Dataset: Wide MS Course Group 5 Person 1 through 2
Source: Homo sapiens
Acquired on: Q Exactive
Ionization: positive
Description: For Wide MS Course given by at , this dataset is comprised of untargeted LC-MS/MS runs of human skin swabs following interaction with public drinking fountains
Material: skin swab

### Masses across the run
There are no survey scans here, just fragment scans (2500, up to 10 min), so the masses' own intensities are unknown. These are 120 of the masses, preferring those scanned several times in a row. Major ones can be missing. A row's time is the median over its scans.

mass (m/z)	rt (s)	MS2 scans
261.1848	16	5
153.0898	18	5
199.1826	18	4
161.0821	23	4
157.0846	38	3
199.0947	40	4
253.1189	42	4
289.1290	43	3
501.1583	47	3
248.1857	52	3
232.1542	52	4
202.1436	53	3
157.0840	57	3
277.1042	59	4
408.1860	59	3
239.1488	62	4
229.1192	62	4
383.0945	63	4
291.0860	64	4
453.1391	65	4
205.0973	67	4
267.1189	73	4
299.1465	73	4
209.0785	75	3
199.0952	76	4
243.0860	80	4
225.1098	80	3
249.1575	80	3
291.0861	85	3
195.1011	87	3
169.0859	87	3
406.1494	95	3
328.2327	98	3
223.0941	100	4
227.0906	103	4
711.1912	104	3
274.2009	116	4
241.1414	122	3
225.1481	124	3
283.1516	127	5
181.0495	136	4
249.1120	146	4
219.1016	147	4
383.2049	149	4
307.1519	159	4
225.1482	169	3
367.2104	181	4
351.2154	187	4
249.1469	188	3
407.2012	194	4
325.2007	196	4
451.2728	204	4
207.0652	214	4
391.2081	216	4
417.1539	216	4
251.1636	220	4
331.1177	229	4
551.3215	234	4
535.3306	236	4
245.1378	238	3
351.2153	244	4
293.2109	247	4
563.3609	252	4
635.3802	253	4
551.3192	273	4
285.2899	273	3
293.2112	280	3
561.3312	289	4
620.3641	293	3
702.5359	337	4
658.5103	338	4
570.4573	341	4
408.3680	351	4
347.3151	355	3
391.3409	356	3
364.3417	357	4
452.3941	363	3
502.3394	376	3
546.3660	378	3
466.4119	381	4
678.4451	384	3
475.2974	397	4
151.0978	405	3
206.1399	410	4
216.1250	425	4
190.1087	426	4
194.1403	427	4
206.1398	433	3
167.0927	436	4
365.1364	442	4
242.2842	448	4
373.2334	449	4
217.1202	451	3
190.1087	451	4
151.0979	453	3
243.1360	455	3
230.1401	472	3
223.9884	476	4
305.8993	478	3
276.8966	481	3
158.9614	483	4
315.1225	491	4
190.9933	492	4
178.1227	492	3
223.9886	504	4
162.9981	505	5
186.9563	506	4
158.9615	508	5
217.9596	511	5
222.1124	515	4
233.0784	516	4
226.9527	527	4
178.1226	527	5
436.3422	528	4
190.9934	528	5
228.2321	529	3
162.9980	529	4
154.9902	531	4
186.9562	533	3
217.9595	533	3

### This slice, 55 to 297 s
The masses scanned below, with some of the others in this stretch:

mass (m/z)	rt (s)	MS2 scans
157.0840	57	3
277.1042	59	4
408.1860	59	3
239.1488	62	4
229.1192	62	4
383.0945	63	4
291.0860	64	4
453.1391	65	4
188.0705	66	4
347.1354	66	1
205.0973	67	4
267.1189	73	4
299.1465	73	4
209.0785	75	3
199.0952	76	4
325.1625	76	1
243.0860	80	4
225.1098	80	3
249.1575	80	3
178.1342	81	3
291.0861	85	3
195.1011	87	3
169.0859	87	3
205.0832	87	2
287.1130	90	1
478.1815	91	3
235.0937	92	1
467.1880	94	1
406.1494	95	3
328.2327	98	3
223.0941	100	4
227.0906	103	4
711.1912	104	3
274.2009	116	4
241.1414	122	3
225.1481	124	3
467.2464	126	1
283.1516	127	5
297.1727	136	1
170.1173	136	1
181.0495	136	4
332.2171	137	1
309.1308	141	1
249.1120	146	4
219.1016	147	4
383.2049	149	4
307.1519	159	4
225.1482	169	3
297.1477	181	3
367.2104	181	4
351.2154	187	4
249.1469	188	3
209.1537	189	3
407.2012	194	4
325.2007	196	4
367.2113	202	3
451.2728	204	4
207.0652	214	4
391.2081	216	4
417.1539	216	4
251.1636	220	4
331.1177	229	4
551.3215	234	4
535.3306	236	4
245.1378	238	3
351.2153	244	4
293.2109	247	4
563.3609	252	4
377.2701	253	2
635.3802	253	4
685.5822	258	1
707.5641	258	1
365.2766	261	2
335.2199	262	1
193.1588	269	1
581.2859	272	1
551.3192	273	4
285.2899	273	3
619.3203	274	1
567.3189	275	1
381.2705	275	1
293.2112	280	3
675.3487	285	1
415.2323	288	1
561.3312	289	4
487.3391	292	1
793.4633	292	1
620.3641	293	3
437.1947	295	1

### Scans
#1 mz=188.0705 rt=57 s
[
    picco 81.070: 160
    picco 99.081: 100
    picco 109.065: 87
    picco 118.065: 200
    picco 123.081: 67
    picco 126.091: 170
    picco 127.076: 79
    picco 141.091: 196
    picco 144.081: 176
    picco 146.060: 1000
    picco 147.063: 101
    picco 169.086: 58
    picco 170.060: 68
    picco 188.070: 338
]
Composition C11H10NO2+; not identified further.
Peak formulas, by exact mass: 188.070: precursor; 170.060: C11H8NO+ loss of H2O; 146.060: C9H8NO+ loss of C2H2O; 144.081: C10H10N+ loss of CO2; 118.065: C8H8N+ loss of C3H2O2

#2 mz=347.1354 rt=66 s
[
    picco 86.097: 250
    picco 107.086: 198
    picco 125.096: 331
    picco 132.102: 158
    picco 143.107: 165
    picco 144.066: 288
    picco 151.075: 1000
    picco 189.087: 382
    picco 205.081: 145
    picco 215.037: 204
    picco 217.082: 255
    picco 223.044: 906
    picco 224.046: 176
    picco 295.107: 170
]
Small ions: 144.066 C6H10NO3+, 143.107 C8H15O2+, 132.102 C6H14NO2+, 107.086 C8H11+, 86.097 C5H12N+.

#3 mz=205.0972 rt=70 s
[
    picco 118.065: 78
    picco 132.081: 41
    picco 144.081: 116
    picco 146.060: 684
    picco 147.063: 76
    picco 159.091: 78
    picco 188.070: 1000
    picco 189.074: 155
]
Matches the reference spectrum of Tryptophan. Formula C11H12N2O2, ion [M+H]+, structure NC(Cc1c[nH]c2ccccc12)C(=O)O. Alternative with the same formula: O=C(O)CNCc1c[nH]c2ccccc12. Class: Indoles and derivatives.
Peak formulas, by exact mass: 188.070: C11H10NO2+ loss of NH3; 159.091: C10H11N2+ loss of CH2O2; 146.060: C9H8NO+ loss of C2H5NO; 144.081: C10H10N+ loss of CH3NO2; 132.081: C9H10N+ loss of C2H3NO2; 118.065: C8H8N+ loss of C3H5NO2

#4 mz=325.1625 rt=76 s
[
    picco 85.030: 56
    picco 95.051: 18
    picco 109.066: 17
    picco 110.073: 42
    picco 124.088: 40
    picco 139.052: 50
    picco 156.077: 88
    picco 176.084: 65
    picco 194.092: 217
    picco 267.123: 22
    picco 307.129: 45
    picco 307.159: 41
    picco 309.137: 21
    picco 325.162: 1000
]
Small ions: 156.077 C6H10N3O2+.

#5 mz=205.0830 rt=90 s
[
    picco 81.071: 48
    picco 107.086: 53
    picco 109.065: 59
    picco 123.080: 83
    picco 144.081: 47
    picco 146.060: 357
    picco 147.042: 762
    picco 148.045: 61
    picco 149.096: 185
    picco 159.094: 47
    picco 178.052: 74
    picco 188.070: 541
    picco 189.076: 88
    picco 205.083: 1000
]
Tentative composition C10H14NaO3+.
Peak formulas, by exact mass: 205.083: precursor; 147.042: C7H8NaO2+ loss of C3H6O; 109.065: C7H9O+ loss of C3H5NaO2; 107.086: C8H11+ loss of C2H3NaO3; 81.071: C6H9+

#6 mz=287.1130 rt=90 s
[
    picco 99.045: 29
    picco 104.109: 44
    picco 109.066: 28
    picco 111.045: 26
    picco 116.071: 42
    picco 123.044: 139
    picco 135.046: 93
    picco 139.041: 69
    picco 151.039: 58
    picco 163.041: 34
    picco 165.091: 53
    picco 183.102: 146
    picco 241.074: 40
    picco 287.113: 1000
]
Small ions: 123.044 C7H7O2+, 116.071 C5H10NO2+.

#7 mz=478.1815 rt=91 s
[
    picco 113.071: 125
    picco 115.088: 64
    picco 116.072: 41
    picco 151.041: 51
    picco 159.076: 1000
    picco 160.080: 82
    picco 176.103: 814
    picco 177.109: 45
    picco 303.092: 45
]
Small ions: 159.076 C6H11N2O3+, 113.071 C5H9N2O+.

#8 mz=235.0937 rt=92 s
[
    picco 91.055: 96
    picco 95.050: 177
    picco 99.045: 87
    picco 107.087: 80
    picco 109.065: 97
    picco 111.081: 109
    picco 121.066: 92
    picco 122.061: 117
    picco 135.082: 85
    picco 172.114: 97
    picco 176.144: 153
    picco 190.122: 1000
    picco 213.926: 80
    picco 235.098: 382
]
Composition C11H16NaO4+; not identified further. This ion alone may not settle the call. Some main peaks are unassigned, so the spectrum may be mixed.

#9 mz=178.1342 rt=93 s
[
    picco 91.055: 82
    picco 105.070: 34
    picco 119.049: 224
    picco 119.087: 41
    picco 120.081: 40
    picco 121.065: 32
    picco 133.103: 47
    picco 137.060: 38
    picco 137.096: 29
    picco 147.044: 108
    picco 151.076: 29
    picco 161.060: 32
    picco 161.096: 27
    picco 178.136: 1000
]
Small ions: 137.096 C9H13O+, 121.065 C8H9O+, 120.081 C8H10N+, 105.070 C8H9+, 91.055 C7H7+.

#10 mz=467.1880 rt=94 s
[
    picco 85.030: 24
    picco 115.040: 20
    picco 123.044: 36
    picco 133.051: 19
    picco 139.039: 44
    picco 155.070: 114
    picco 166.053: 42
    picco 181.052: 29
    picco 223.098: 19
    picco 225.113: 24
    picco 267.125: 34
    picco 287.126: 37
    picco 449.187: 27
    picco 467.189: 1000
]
C21H32NaO10+; most likely C21H32O10 as [M+Na]+. No structure assigned. This ion alone may not settle the call.
Peak formulas, by exact mass: 467.189: precursor; 287.126: C15H20NaO4+; 225.113: C12H17O4+; 155.070: C8H11O3+; 139.039: C7H7O3+; 123.044: C7H7O2+

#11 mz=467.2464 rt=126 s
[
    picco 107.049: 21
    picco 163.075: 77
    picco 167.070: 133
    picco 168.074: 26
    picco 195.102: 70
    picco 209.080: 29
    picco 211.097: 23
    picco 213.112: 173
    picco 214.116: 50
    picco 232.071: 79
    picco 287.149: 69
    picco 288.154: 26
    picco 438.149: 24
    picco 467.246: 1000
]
Small ions: 107.049 C7H7O+.

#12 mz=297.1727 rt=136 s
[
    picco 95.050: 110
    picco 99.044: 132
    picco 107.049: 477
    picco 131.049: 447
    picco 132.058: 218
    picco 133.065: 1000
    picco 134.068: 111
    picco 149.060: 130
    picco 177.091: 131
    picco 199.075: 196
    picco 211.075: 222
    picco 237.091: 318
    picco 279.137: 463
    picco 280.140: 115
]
Small ions: 107.049 C7H7O+, 95.050 C6H7O+.

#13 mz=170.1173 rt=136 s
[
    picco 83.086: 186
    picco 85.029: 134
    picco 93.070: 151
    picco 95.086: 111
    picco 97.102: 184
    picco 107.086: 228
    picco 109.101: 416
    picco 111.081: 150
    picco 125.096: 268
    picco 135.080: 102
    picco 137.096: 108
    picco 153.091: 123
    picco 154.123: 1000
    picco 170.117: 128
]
Composition C9H16NO2+; not identified further.
Peak formulas, by exact mass: 170.117: precursor; 153.091: C9H13O2+ loss of NH3; 135.080: C9H11O+ loss of H2O + NH3; 111.081: C7H11O+ loss of C2H5NO; 109.101: C8H13+ loss of CH3NO2; 107.086: C8H11+ loss of CH5NO2; 97.102: C7H13+ loss of C2H3NO2; 95.086: C7H11+ loss of C2H5NO2; 93.070: C7H9+ loss of C2H7NO2; 85.029: C4H5O2+ loss of C5H11N; 83.086: C6H11+ loss of C3H5NO2

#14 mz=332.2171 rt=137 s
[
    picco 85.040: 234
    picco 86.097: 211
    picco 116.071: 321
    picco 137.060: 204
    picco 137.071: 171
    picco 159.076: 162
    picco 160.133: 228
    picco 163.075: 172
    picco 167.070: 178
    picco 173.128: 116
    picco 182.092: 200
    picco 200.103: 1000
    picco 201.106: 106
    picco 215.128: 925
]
C15H30N3O5+; most likely C15H29N3O5 as [M+H]+. No structure assigned. A better scan would help confirm this.
Peak formulas, by exact mass: 215.128: C11H19O4+; 200.103: C8H14N3O3+; 182.092: C8H12N3O2+; 173.128: C8H17N2O2+; 167.070: C9H11O3+; 163.075: C10H11O2+; 160.133: C8H18NO2+; 159.076: C6H11N2O3+; 137.071: C7H9N2O+; 137.060: C8H9O2+; 116.071: C5H10NO2+; 86.097: C5H12N+; 85.040: C3H5N2O+

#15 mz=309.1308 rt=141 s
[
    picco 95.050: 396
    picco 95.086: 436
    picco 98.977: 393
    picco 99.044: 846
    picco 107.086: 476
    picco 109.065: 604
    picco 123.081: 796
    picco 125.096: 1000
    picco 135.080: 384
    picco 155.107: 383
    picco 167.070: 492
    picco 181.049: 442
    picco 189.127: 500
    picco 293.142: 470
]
Small ions: 155.107 C9H15O2+, 135.080 C9H11O+, 109.065 C7H9O+, 107.086 C8H11+, 99.044 C5H7O2+, 95.086 C7H11+, 95.050 C6H7O+.

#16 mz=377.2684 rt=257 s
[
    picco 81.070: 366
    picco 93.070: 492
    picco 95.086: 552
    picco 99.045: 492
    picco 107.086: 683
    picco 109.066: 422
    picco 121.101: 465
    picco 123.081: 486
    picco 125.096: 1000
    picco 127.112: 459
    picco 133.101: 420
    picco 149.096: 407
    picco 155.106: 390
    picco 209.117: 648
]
Precursor ion composition C23H37O4+; no structure assigned.
Peak formulas, by exact mass: 209.117: C12H17O3+; 155.106: C9H15O2+; 149.096: C10H13O+; 133.101: C10H13+; 127.112: C8H15O+; 121.101: C9H13+; 107.086: C8H11+; 99.045: C5H7O2+; 95.086: C7H11+; 93.070: C7H9+; 81.070: C6H9+

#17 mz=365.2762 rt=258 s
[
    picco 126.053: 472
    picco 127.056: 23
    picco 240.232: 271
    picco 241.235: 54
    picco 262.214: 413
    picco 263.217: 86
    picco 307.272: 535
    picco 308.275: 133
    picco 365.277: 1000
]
[M+Na]+ of C19H38N2O3: Lauramidopropyl betaine, CCCCCCCCCCCC(=O)NCCC[N+](C)(C)CC(=O)[O-], or an isomer much like it. Class: Carboxylic acids and derivatives.
Peak formulas, by exact mass: 365.277: precursor; 307.272: C17H36N2NaO+ loss of C2H2O2; 262.214: C15H29NNaO+; 240.232: C15H30NO+; 126.053: C4H9NNaO2+

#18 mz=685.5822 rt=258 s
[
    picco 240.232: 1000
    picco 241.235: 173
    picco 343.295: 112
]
Composition C38H77N4O6+; not identified further.
Peak formulas, by exact mass: 343.295: C19H39N2O3+; 240.232: C15H30NO+

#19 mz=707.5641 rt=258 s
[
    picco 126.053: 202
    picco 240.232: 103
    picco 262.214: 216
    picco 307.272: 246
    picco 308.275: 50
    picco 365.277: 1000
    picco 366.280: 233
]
Appears at about the same time as scan 17, and the two masses fit one molecule, C19H38N2O3, as [M+Na]+ there and [2M+Na]+ here. The ion is then C38H76N4NaO6+.
Peak formulas, by exact mass: 262.214: C15H29NNaO+; 240.232: C15H30NO+; 126.053: C4H9NNaO2+

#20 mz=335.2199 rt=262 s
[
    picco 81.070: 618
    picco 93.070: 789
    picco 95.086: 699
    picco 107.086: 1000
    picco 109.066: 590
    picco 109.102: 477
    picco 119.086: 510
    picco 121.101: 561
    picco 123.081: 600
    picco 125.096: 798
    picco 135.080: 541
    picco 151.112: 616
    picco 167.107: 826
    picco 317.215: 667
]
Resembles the [M+H-H2O]+ spectrum of FA 18:3;O2 (m/z 293.2111); the precursor differs by +C2H2O. (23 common, 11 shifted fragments) Ion formula C20H31O4+. The scaffold is a hypothesis.
Peak formulas, by exact mass: 167.107: C10H15O2+; 151.112: C10H15O+; 135.080: C9H11O+; 121.101: C9H13+; 119.086: C9H11+; 109.102: C8H13+; 107.086: C8H11+; 95.086: C7H11+; 93.070: C7H9+; 81.070: C6H9+

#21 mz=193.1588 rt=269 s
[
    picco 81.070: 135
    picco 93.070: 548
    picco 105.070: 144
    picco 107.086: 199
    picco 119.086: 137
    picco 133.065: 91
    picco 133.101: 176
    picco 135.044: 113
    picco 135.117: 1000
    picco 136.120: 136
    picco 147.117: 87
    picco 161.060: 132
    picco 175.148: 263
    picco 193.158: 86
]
C13H21O+; most likely C13H20O as [M+H]+. No structure assigned.
Possible structures for C13H20O [M+H]+ (probability): Ionone, CC(=O)C=CC1C(C)=CCCC1(C)C, p=5%; 1-(3-methyl-6-prop-1-en-2-ylcyclohex-2-en-1-yl)propan-2-one, C=C(C)C1CCC(C)=CC1CC(C)=O, p=5%; pseudoionone, CC(=O)C=CC=C(C)CCC=C(C)C, p=4%; none of these, p=86%
Peak formulas, by exact mass: 193.158: precursor; 175.148: C13H19+ loss of H2O; 147.117: C11H15+ loss of C2H6O; 135.117: C10H15+ loss of C3H6O; 133.101: C10H13+ loss of C3H8O; 119.086: C9H11+ loss of C4H10O; 107.086: C8H11+ loss of C5H10O; 105.070: C8H9+ loss of C5H12O; 93.070: C7H9+; 81.070: C6H9+

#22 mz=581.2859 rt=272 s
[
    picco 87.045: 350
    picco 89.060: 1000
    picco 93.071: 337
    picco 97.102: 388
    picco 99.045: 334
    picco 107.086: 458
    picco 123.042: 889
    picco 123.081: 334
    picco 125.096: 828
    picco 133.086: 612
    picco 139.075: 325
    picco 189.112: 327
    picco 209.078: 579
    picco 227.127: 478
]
Small ions: 133.086 C6H13O3+, 107.086 C8H11+, 99.045 C5H7O2+, 97.102 C7H13+, 89.060 C4H9O2+, 87.045 C4H7O2+.

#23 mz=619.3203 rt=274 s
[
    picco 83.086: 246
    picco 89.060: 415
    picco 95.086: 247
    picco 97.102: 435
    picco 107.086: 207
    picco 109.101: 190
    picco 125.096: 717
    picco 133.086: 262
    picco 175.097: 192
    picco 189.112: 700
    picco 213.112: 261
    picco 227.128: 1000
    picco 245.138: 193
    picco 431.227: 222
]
Small ions: 133.086 C6H13O3+, 109.101 C8H13+, 107.086 C8H11+, 97.102 C7H13+, 95.086 C7H11+, 89.060 C4H9O2+, 83.086 C6H11+.

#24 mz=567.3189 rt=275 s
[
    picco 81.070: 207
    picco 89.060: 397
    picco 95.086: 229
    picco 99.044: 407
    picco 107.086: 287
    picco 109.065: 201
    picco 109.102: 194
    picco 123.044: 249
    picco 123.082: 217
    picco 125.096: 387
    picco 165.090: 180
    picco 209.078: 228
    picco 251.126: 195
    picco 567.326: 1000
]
Small ions: 109.102 C8H13+, 109.065 C7H9O+, 107.086 C8H11+, 99.044 C5H7O2+, 95.086 C7H11+, 89.060 C4H9O2+, 81.070 C6H9+.

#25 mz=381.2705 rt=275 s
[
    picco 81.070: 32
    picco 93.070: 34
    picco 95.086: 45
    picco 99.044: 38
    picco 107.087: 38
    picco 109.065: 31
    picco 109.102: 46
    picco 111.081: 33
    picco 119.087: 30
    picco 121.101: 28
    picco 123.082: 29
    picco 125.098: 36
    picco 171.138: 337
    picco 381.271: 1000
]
Small ions: 121.101 C9H13+, 111.081 C7H11O+, 109.102 C8H13+, 109.065 C7H9O+, 99.044 C5H7O2+, 95.086 C7H11+, 93.070 C7H9+, 81.070 C6H9+.

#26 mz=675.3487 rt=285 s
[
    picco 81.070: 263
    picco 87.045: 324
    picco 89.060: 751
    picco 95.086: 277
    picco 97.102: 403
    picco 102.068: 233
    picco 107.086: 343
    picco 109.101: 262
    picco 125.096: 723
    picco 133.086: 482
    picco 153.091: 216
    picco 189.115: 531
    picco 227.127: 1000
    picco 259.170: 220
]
Tentative formulas, best first: C35H51N2O11+ 0.24. Small ions: 133.086 C6H13O3+, 109.101 C8H13+, 107.086 C8H11+, 97.102 C7H13+, 95.086 C7H11+, 89.060 C4H9O2+, 87.045 C4H7O2+, 81.070 C6H9+.

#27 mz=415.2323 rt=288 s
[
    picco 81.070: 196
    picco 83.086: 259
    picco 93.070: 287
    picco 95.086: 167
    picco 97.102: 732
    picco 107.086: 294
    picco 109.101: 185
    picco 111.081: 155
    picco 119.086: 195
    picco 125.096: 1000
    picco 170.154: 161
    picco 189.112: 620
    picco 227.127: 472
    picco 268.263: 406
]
Small ions: 119.086 C9H11+, 111.081 C7H11O+, 109.101 C8H13+, 107.086 C8H11+, 97.102 C7H13+, 95.086 C7H11+, 93.070 C7H9+, 83.086 C6H11+, 81.070 C6H9+.

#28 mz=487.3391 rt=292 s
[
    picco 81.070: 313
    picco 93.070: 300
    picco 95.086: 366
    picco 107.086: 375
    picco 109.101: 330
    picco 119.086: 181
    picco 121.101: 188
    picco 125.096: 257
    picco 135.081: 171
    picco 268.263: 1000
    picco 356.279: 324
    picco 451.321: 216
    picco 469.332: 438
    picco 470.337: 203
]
Small ions: 135.081 C9H11O+, 121.101 C9H13+, 119.086 C9H11+, 109.101 C8H13+, 107.086 C8H11+, 95.086 C7H11+, 93.070 C7H9+, 81.070 C6H9+.

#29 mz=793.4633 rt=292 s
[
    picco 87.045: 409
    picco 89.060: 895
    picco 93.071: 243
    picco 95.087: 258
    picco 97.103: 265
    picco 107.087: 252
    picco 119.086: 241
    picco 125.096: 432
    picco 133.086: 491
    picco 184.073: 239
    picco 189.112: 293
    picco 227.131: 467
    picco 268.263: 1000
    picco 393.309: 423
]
Small ions: 133.086 C6H13O3+, 119.086 C9H11+, 89.060 C4H9O2+, 87.045 C4H7O2+.

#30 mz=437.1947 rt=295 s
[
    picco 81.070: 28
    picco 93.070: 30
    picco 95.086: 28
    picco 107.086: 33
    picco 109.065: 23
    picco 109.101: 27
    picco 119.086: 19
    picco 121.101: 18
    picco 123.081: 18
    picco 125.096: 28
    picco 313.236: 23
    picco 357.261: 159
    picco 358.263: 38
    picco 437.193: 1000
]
C21H34KO7+; most likely C21H34O7 as [M+K]+. No structure assigned. A better scan would help confirm this.
Peak formulas, by exact mass: 437.193: precursor; 121.101: C9H13+; 119.086: C9H11+; 109.101: C8H13+; 109.065: C7H9O+; 107.086: C8H11+; 95.086: C7H11+; 93.070: C7H9+; 81.070: C6H9+

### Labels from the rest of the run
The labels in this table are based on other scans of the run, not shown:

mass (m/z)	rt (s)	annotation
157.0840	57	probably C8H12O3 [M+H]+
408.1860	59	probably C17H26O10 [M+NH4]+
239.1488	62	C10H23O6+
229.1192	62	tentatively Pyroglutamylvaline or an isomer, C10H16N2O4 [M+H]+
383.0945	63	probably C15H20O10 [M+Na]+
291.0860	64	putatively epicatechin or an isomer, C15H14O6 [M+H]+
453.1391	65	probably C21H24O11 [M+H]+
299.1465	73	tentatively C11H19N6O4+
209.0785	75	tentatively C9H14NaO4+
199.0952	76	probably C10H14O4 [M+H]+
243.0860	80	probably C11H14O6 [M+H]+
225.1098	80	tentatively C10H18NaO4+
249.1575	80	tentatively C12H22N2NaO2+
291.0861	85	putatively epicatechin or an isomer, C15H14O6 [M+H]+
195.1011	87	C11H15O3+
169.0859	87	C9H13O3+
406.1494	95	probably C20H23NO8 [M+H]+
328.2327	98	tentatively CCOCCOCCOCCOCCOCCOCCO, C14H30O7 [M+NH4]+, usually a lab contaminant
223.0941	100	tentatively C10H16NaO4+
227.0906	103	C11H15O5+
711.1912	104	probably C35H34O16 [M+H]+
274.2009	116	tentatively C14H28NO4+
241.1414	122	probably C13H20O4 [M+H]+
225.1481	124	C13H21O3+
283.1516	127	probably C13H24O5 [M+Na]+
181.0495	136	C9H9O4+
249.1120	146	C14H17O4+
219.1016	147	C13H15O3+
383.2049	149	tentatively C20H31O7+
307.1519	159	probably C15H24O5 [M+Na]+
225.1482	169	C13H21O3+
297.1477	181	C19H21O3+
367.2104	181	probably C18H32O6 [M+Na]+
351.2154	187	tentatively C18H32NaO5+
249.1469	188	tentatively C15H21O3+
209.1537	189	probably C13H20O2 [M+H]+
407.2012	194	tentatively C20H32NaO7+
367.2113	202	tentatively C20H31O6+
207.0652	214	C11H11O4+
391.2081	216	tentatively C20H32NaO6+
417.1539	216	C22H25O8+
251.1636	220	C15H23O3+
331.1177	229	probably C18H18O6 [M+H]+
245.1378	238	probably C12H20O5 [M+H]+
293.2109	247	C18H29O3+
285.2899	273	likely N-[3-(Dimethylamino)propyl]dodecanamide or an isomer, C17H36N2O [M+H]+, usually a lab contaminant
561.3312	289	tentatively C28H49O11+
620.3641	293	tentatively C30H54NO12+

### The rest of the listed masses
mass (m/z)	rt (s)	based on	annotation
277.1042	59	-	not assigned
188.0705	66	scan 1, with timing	probably [M+H-NH3]+ of the molecule that gives 205.0973 (putatively Tryptophan or an isomer)
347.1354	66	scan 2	not assigned
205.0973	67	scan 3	putatively Tryptophan or an isomer, C11H12N2O2 [M+H]+
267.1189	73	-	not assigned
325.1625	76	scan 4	not assigned
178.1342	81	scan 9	not assigned
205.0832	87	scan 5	tentatively C10H14NaO3+
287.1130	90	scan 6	not assigned
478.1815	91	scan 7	not assigned
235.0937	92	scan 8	probably C11H16NaO4+ (the spectrum may be mixed)
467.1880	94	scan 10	probably C21H32O10 [M+Na]+
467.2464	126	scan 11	not assigned
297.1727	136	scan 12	not assigned
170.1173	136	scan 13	C9H16NO2+
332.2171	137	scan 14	probably C15H29N3O5 [M+H]+
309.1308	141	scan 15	not assigned
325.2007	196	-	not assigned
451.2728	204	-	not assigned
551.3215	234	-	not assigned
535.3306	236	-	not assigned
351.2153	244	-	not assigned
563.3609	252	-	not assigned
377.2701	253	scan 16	C23H37O4+
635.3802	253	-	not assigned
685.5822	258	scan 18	C38H77N4O6+
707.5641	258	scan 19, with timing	probably [2M+Na]+ of the molecule that gives 365.2766 (Lauramidopropyl betaine or an isomer), usually a lab contaminant
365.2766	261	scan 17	Lauramidopropyl betaine or an isomer, C19H38N2O3 [M+Na]+, usually a lab contaminant
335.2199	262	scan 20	C20H31O4+
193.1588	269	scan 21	probably C13H20O [M+H]+
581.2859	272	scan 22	not assigned
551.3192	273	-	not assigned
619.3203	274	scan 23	not assigned
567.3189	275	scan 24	not assigned
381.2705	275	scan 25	not assigned
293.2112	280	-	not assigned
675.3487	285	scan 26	not assigned
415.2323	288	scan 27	not assigned
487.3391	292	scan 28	not assigned
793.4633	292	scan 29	not assigned
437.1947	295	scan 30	probably C21H34O7 [M+K]+

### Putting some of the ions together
- At 67 s, 2 masses probably come from one molecule, putatively Tryptophan or an isomer (C11H12N2O2): 205.0973 [M+H]+ and 188.0705 [M+H-NH3]+.
- At 261 s, 2 masses probably come from one molecule, Lauramidopropyl betaine or an isomer (C19H38N2O3), usually a lab contaminant: 365.2766 [M+Na]+ and 707.5641 [2M+Na]+.